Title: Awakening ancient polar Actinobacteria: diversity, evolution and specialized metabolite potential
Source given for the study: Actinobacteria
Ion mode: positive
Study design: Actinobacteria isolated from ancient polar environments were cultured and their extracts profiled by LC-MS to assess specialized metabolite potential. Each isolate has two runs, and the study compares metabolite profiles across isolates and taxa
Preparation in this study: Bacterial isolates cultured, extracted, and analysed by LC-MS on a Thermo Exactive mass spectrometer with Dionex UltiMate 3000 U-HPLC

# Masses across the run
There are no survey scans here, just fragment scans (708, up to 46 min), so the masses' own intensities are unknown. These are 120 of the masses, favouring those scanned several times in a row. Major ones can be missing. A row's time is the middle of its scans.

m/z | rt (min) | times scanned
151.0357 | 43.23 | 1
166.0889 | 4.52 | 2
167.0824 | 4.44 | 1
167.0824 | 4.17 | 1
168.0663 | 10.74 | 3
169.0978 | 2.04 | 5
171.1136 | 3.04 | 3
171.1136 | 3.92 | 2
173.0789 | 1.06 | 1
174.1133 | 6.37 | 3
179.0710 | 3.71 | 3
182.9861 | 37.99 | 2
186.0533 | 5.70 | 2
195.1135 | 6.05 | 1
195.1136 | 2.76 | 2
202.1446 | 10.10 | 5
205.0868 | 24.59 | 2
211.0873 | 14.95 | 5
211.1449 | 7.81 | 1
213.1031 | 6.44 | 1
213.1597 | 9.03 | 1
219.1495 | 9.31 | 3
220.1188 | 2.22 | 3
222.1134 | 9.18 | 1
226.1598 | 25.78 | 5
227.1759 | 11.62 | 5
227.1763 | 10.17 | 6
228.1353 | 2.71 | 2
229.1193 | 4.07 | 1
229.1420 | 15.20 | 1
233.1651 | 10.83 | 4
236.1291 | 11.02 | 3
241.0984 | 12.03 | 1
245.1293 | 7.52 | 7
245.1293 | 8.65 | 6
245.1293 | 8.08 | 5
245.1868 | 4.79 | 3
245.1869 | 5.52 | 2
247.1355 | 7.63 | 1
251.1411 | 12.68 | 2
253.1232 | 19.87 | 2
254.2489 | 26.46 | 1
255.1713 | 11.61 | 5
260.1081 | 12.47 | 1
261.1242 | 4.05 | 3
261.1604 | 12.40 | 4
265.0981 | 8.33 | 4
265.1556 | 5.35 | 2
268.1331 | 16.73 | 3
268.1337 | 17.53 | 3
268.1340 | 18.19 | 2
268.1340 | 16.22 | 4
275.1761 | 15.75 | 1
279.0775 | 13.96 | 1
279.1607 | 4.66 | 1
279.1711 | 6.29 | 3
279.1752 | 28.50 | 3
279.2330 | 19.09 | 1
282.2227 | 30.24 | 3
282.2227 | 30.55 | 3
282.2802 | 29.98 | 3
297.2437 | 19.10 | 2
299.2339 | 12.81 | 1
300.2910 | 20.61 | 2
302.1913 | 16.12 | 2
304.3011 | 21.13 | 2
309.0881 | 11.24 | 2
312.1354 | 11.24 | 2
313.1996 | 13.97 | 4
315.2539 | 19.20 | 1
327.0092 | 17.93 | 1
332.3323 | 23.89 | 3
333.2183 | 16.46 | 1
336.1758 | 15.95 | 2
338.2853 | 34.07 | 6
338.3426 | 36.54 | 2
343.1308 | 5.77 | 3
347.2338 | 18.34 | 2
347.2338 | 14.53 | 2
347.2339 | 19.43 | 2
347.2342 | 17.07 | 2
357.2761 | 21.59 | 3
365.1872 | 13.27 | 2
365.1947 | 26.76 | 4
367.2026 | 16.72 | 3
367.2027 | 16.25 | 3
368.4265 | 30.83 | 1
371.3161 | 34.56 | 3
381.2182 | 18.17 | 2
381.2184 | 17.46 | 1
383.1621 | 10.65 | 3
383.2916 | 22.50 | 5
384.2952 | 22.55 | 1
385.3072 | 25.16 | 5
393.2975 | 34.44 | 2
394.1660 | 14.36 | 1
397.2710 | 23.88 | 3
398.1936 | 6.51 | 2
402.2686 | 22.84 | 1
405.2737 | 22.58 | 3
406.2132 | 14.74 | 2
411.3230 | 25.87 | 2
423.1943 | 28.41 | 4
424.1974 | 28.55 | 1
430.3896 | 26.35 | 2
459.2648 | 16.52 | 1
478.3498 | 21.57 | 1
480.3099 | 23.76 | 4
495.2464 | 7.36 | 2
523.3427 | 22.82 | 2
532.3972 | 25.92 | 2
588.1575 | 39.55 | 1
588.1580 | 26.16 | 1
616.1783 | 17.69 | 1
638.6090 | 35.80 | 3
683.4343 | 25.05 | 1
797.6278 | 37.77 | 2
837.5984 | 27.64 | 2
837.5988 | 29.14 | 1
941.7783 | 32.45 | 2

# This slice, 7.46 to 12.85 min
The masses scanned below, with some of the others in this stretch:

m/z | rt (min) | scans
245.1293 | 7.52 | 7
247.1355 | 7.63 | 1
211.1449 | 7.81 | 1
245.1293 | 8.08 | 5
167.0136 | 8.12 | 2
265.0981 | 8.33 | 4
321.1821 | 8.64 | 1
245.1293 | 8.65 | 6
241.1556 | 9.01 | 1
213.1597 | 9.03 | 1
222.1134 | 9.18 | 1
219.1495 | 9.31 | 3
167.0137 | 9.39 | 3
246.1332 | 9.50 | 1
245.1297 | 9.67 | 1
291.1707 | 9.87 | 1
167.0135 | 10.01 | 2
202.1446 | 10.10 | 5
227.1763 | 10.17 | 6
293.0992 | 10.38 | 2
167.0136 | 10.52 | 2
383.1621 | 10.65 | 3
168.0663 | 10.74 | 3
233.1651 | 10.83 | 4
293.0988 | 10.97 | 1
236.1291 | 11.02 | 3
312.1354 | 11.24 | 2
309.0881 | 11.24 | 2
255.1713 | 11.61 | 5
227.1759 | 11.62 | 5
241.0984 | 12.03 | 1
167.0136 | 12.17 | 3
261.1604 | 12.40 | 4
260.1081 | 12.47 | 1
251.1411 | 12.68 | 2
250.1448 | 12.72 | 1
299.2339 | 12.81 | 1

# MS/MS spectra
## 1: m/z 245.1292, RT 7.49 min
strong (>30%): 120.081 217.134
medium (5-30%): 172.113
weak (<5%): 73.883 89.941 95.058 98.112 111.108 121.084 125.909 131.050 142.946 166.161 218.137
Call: C14H17N2O2+; most likely C14H16N2O2 as [M+H]+. No structure assigned. A better scan would help confirm this.
Peak assignments:
  217.134 C13H17N2O+
  172.113 C12H14N+
  131.050 C9H7O+
  120.081 C8H10N+
Ranked candidates for C14H16N2O2 [M+H]+:
  cyclo(L-Phe-D-Pro), O=C1NC(Cc2ccccc2)C(=O)N2CCCC12, p=0.31
  not listed, p=0.69

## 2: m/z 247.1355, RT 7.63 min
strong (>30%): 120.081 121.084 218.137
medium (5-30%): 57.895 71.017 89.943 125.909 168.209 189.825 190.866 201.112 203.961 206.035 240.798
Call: No formula scored well. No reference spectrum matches.

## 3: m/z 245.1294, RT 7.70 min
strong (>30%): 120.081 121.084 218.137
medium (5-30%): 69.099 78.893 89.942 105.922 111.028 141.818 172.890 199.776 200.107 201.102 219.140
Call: The ion is C14H17N2O2+. A better scan would help confirm this. Much of the strong signal is not assigned to this ion.

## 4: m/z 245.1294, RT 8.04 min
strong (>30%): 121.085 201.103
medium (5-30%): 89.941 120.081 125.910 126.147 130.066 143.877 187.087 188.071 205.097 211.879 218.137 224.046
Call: [M+H]+ of C14H16N2O2; probably cyclo(L-Phe-D-Pro), O=C1NC(Cc2ccccc2)C(=O)N2CCCC12 or a near isomer. Likely class: Carboxylic acids and derivatives. A better scan would help confirm this.
Peak assignments:
  205.097 C11H13N2O2+
  201.103 C12H13N2O+
  188.071 C11H10NO2+
  187.087 C11H11N2O+
  130.066 C9H8N+
  120.081 C8H10N+

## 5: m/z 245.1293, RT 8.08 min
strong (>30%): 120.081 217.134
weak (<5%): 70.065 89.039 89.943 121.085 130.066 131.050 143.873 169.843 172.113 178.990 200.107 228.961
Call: cyclo(L-Phe-D-Pro), O=C1NC(Cc2ccccc2)C(=O)N2CCCC12 or a close isomer (C14H16N2O2, [M+H]+).
Peak assignments:
  217.134 C13H17N2O+
  131.050 C9H7O+
  120.081 C8H10N+

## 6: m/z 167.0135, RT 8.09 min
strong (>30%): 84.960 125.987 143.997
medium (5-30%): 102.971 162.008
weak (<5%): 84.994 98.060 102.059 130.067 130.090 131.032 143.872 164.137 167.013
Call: Likely inorganic or metal-containing ion.

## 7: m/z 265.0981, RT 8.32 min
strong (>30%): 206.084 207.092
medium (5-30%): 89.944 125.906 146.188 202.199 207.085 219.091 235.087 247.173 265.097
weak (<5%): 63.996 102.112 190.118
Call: [M+H]+ of C16H12N2O2; best candidate, uncertain: Perlolyrine, OCc1ccc(-c2nccc3c2[nH]c2ccccc23)o1.
Peak assignments:
  265.097 precursor
  235.087 C15H11N2O+
  219.091 C15H11N2+
  207.092 C14H11N2+
  206.084 C14H10N2+•
Ranked candidates for C16H12N2O2 [M+H]+:
  Perlolyrine, OCc1ccc(-c2nccc3c2[nH]c2ccccc23)o1, p=0.67
  [2-(9H-pyrido[3,4-b]indol-1-yl)furan-3-yl]methanol, OCc1ccoc1-c1nccc2c1[nH]c1ccccc12, p=0.05
  OCc1ccc(-c2nccc3[nH]c4ccccc4c23)o1, p=0.04
  not listed, p=0.24

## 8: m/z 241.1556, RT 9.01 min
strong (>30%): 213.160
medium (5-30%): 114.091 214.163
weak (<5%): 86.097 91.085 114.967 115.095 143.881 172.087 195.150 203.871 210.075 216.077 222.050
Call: Tentative composition C12H21N2O3+. Likely class: Carboxylic acids and derivatives.
Peak assignments:
  213.160 C11H21N2O2+
  114.091 C6H12NO+

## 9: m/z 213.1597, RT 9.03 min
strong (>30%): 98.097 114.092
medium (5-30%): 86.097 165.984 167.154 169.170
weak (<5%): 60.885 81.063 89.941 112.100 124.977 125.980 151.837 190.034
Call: Neutral losses: CO2 to 169.170, CH2O2 to 167.154. Ranked ion formulas (unconfirmed): C11H21N2O2+, score 0.54. Assuming C11H21N2O2+: peaks explained: 169.170 C10H21N2+, 167.154 C10H19N2+, 114.092 C6H12NO+, 98.097 C6H12N+, 86.097 C5H12N+. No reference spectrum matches.

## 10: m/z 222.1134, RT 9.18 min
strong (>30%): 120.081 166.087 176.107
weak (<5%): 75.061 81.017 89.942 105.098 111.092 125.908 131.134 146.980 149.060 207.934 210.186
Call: [M+H]+ of C12H15NO3, probably 3-phenyl-2-(propanoylamino)propanoic acid, CCC(=O)NC(Cc1ccccc1)C(=O)O. Likely class: Carboxylic acids and derivatives.
Peak assignments:
  176.107 C11H14NO+
  166.087 C9H12NO2+ from *NC(Cc1ccccc1)C(=O)O
  120.081 C8H10N+ phenylalanine immonium
Ranked candidates for C12H15NO3 [M+H]+:
  3-phenyl-2-(propanoylamino)propanoic acid, CCC(=O)NC(Cc1ccccc1)C(=O)O, p=0.73
  not listed, p=0.27

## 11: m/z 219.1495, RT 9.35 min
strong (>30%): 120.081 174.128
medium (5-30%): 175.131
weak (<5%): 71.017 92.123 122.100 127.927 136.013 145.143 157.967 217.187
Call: C13H19N2O+; most likely C13H18N2O as [M+H]+. No structure assigned.
Peak assignments:
  174.128 C12H16N+
  120.081 C8H10N+

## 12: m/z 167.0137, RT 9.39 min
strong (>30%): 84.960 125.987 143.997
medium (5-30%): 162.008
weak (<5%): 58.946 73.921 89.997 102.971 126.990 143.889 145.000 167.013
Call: Likely inorganic or metal-containing ion.

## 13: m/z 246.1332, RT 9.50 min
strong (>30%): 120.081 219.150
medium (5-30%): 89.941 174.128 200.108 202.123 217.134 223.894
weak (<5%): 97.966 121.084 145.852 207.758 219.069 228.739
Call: [M+H]+ of C14H16N2O2; probably cyclo(L-Phe-D-Pro), O=C1NC(Cc2ccccc2)C(=O)N2CCCC12 or a near isomer. The selected precursor is its M+1 isotope peak.

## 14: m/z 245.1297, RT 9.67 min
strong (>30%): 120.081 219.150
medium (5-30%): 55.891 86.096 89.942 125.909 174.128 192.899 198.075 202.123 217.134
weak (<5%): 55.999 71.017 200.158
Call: Tentative composition C14H17N2O2+.
Peak assignments:
  217.134 C13H17N2O+
  202.123 C13H16NO+
  174.128 C12H16N+
  120.081 C8H10N+
  86.096 C5H12N+
Ranked candidates for C14H16N2O2 [M+H]+:
  cyclo(L-Phe-D-Pro), O=C1NC(Cc2ccccc2)C(=O)N2CCCC12, p=0.10
  not listed, p=0.90

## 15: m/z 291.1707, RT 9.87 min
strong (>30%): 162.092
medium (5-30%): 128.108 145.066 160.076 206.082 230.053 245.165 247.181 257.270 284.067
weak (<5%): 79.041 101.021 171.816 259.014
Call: Neutral losses: CO2 to 247.181, CH2O2 to 245.165. Ranked ion formulas (unconfirmed): C16H23N2O3+, score 0.87. The first would be C16H22N2O3 as [M+H]+. Assuming C16H23N2O3+: fragments: 247.181 C15H23N2O+, 245.165 C15H21N2O+, 206.082 C11H12NO3+, 162.092 C10H12NO+, 160.076 C10H10NO+, 128.108 C7H14NO+. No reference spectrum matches.

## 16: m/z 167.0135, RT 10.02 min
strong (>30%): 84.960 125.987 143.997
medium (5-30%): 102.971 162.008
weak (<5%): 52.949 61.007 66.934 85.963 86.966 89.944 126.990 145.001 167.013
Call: Likely inorganic or metal-containing ion.

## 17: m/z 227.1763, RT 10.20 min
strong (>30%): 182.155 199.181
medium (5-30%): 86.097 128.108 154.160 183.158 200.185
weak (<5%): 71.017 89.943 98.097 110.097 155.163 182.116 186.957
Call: C12H23N2O2+; most likely C12H22N2O2 as [M+H]+. No structure assigned.
Peak assignments:
  199.181 C11H23N2O+
  182.155 C11H20NO+
  154.160 C10H20N+
  128.108 C7H14NO+
  86.097 C5H12N+
Ranked candidates for C12H22N2O2 [M+H]+:
  Cyclo(L-leucyl-leucyl), CC(C)CC1NC(=O)C(CC(C)C)NC1=O, p=0.28
  Cyclo-(Leu-Ile), CCC(C)C1N=C(O)C(CC(C)C)N=C1O, p=0.14
  cyclo(L-isoleucyl-isoleucyl), CCC(C)C1NC(=O)C(C(C)CC)NC1=O, p=0.07
  not listed, p=0.51

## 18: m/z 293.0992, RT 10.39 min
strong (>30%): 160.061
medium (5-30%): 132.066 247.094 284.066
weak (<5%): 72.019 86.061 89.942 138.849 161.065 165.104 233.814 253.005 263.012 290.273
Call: Tentative composition C10H17N2O8+. The call may need more than this one scan.
Peak assignments:
  247.094 C9H15N2O6+
  160.061 C6H10NO4+
  132.066 C5H10NO3+
Ranked candidates for C10H16N2O8 [M+H]+:
  EDTA, O=C(O)CN(CCN(CC(=O)O)CC(=O)O)CC(=O)O, p=0.48
  not listed, p=0.52

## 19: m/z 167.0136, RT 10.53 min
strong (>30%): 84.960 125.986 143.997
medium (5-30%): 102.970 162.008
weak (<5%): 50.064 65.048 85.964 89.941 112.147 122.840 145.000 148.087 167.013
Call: Likely inorganic or metal-containing ion.

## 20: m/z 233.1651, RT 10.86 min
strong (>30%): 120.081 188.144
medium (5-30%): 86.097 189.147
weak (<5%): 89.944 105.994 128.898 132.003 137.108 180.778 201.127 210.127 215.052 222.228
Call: Tentative composition C14H21N2O+. The call may need more than this one scan.
Peak assignments:
  188.144 C13H18N+
  120.081 C8H10N+
  86.097 C5H12N+

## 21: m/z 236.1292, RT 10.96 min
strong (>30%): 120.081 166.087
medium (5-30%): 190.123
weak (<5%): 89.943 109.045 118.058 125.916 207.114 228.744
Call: [M+H]+ of C13H17NO3; best candidate, uncertain: Phe-C4:0, CCCC(=O)NC(Cc1ccccc1)C(=O)O.
Peak assignments:
  190.123 C12H16NO+
  166.087 C9H12NO2+
  120.081 C8H10N+
Ranked candidates for C13H17NO3 [M+H]+:
  Phe-C4:0, CCCC(=O)NC(Cc1ccccc1)C(=O)O, p=0.53
  2-(2-methylpropanoylamino)-3-phenylpropanoic acid, CC(C)C(=O)NC(Cc1ccccc1)C(=O)O, p=0.18
  not listed, p=0.29

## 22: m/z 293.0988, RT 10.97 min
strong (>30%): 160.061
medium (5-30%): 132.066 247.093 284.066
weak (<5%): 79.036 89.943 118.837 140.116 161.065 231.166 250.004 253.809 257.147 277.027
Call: Tentative composition C10H17N2O8+. The call may need more than this one scan.
Peak assignments:
  247.093 C9H15N2O6+
  160.061 C6H10NO4+
  132.066 C5H10NO3+
Ranked candidates for C10H16N2O8 [M+H]+:
  EDTA, O=C(O)CN(CCN(CC(=O)O)CC(=O)O)CC(=O)O, p=0.42
  not listed, p=0.58

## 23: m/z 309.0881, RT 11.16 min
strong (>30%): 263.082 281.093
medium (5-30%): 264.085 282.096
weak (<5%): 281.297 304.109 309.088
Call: [M+H]+ of C17H12N2O4, probably Flazin, O=C(O)c1cc2c([nH]c3ccccc32)c(-c2ccc(CO)o2)n1.
Peak assignments:
  309.088 precursor
  281.093 C16H13N2O3+
  263.082 C16H11N2O2+
Ranked candidates for C17H12N2O4 [M+H]+:
  Flazin, O=C(O)c1cc2c([nH]c3ccccc32)c(-c2ccc(CO)o2)n1, p=0.76
  not listed, p=0.24

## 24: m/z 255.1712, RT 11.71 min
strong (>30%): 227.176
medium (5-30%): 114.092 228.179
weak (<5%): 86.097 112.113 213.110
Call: C13H23N2O3+; most likely C13H22N2O3 as [M+H]+. No structure assigned. Likely class: Carboxylic acids and derivatives.
Peak assignments:
  227.176 C12H23N2O2+
  114.092 C6H12NO+

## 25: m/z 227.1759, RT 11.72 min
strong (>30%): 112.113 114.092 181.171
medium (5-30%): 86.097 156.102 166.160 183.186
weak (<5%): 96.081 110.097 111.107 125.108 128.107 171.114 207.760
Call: Tentative composition C12H23N2O2+.
Peak assignments:
  183.186 C11H23N2+
  181.171 C11H21N2+
  166.160 C11H20N+
  156.102 C8H14NO2+
  114.092 C6H12NO+
  112.113 C7H14N+
  86.097 C5H12N+

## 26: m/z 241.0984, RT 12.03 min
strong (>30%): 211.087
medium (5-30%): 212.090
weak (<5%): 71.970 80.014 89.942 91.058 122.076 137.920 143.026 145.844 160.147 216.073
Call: Tentative composition C14H13N2O2+. A better scan would help confirm this.
Peak assignments:
  211.087 C13H11N2O+

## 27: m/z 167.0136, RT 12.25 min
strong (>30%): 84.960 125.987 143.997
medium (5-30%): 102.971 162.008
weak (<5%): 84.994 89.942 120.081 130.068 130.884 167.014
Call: Likely inorganic or metal-containing ion.

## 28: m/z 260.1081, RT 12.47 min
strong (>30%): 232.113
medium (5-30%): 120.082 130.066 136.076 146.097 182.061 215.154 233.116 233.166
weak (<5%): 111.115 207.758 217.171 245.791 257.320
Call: Neutral losses: CO to 232.113, C6H6 to 182.061. Ranked ion formulas (unconfirmed): C18H14NO+, score 0.76. Assuming C18H14NO+: assigned product ions: 232.113 C17H14N+, 182.061 C12H8NO+, 130.066 C9H8N+. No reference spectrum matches.

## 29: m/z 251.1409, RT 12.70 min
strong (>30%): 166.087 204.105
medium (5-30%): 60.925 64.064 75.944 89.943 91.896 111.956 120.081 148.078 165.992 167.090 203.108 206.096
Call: Fragments with one fitting formula: 166.087 C9H12NO2+, 120.081 C8H10N+. Possible markers: 120.081 (phenylalanine immonium). No formula scored well. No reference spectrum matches.

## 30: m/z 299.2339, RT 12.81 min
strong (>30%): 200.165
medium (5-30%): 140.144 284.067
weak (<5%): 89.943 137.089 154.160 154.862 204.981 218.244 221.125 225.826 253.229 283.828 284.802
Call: Tentative composition C16H31N2O3+. The call may need more than this one scan.
Peak assignments:
  200.165 C11H22NO2+
  140.144 C9H18N+

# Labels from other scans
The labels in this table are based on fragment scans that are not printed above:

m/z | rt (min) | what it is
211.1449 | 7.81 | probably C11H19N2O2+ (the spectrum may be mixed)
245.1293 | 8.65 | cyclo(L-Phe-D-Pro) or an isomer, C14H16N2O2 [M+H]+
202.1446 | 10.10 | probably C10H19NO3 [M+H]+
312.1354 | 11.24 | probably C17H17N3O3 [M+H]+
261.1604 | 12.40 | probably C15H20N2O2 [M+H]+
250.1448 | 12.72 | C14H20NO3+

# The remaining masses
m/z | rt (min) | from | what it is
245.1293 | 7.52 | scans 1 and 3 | probably C14H16N2O2 [M+H]+
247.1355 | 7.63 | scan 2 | unlabelled
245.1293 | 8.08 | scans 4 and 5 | likely cyclo(L-Phe-D-Pro) or an isomer, C14H16N2O2 [M+H]+
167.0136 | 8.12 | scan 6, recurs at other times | probably an inorganic or metal-containing ion (perhaps background, or a peak's tail)
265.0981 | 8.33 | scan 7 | tentatively Perlolyrine, C16H12N2O2 [M+H]+
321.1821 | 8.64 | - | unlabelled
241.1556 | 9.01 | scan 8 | tentatively C12H21N2O3+
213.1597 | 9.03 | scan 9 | unlabelled
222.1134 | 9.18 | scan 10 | likely 3-phenyl-2-(propanoylamino)propanoic acid, C12H15NO3 [M+H]+
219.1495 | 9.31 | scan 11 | probably C13H18N2O [M+H]+
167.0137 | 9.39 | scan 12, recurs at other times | probably an inorganic or metal-containing ion (perhaps background, or a peak's tail)
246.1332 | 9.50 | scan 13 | perhaps an isotope peak of C14H17N2O2+
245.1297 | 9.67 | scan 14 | tentatively C14H17N2O2+
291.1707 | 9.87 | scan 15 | unlabelled
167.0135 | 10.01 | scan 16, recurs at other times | probably an inorganic or metal-containing ion (perhaps background, or a peak's tail)
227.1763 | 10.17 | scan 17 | probably C12H22N2O2 [M+H]+
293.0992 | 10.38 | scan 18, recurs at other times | tentatively C10H17N2O8+ (perhaps background, or a peak's tail)
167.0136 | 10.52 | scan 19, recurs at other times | probably an inorganic or metal-containing ion (perhaps background, or a peak's tail)
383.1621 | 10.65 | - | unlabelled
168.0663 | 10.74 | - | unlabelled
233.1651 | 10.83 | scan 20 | tentatively C14H21N2O+
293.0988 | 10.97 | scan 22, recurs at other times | tentatively C10H17N2O8+ (perhaps background, or a peak's tail)
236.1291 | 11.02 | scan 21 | tentatively Phe-C4:0, C13H17NO3 [M+H]+
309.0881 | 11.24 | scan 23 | likely Flazin, C17H12N2O4 [M+H]+
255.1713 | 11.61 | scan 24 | probably C13H22N2O3 [M+H]+
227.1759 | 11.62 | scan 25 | tentatively C12H23N2O2+
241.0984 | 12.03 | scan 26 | tentatively C14H13N2O2+
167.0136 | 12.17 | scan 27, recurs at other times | probably an inorganic or metal-containing ion (perhaps background, or a peak's tail)
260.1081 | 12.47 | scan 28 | unlabelled
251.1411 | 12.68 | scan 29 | unlabelled
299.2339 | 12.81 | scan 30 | tentatively C16H31N2O3+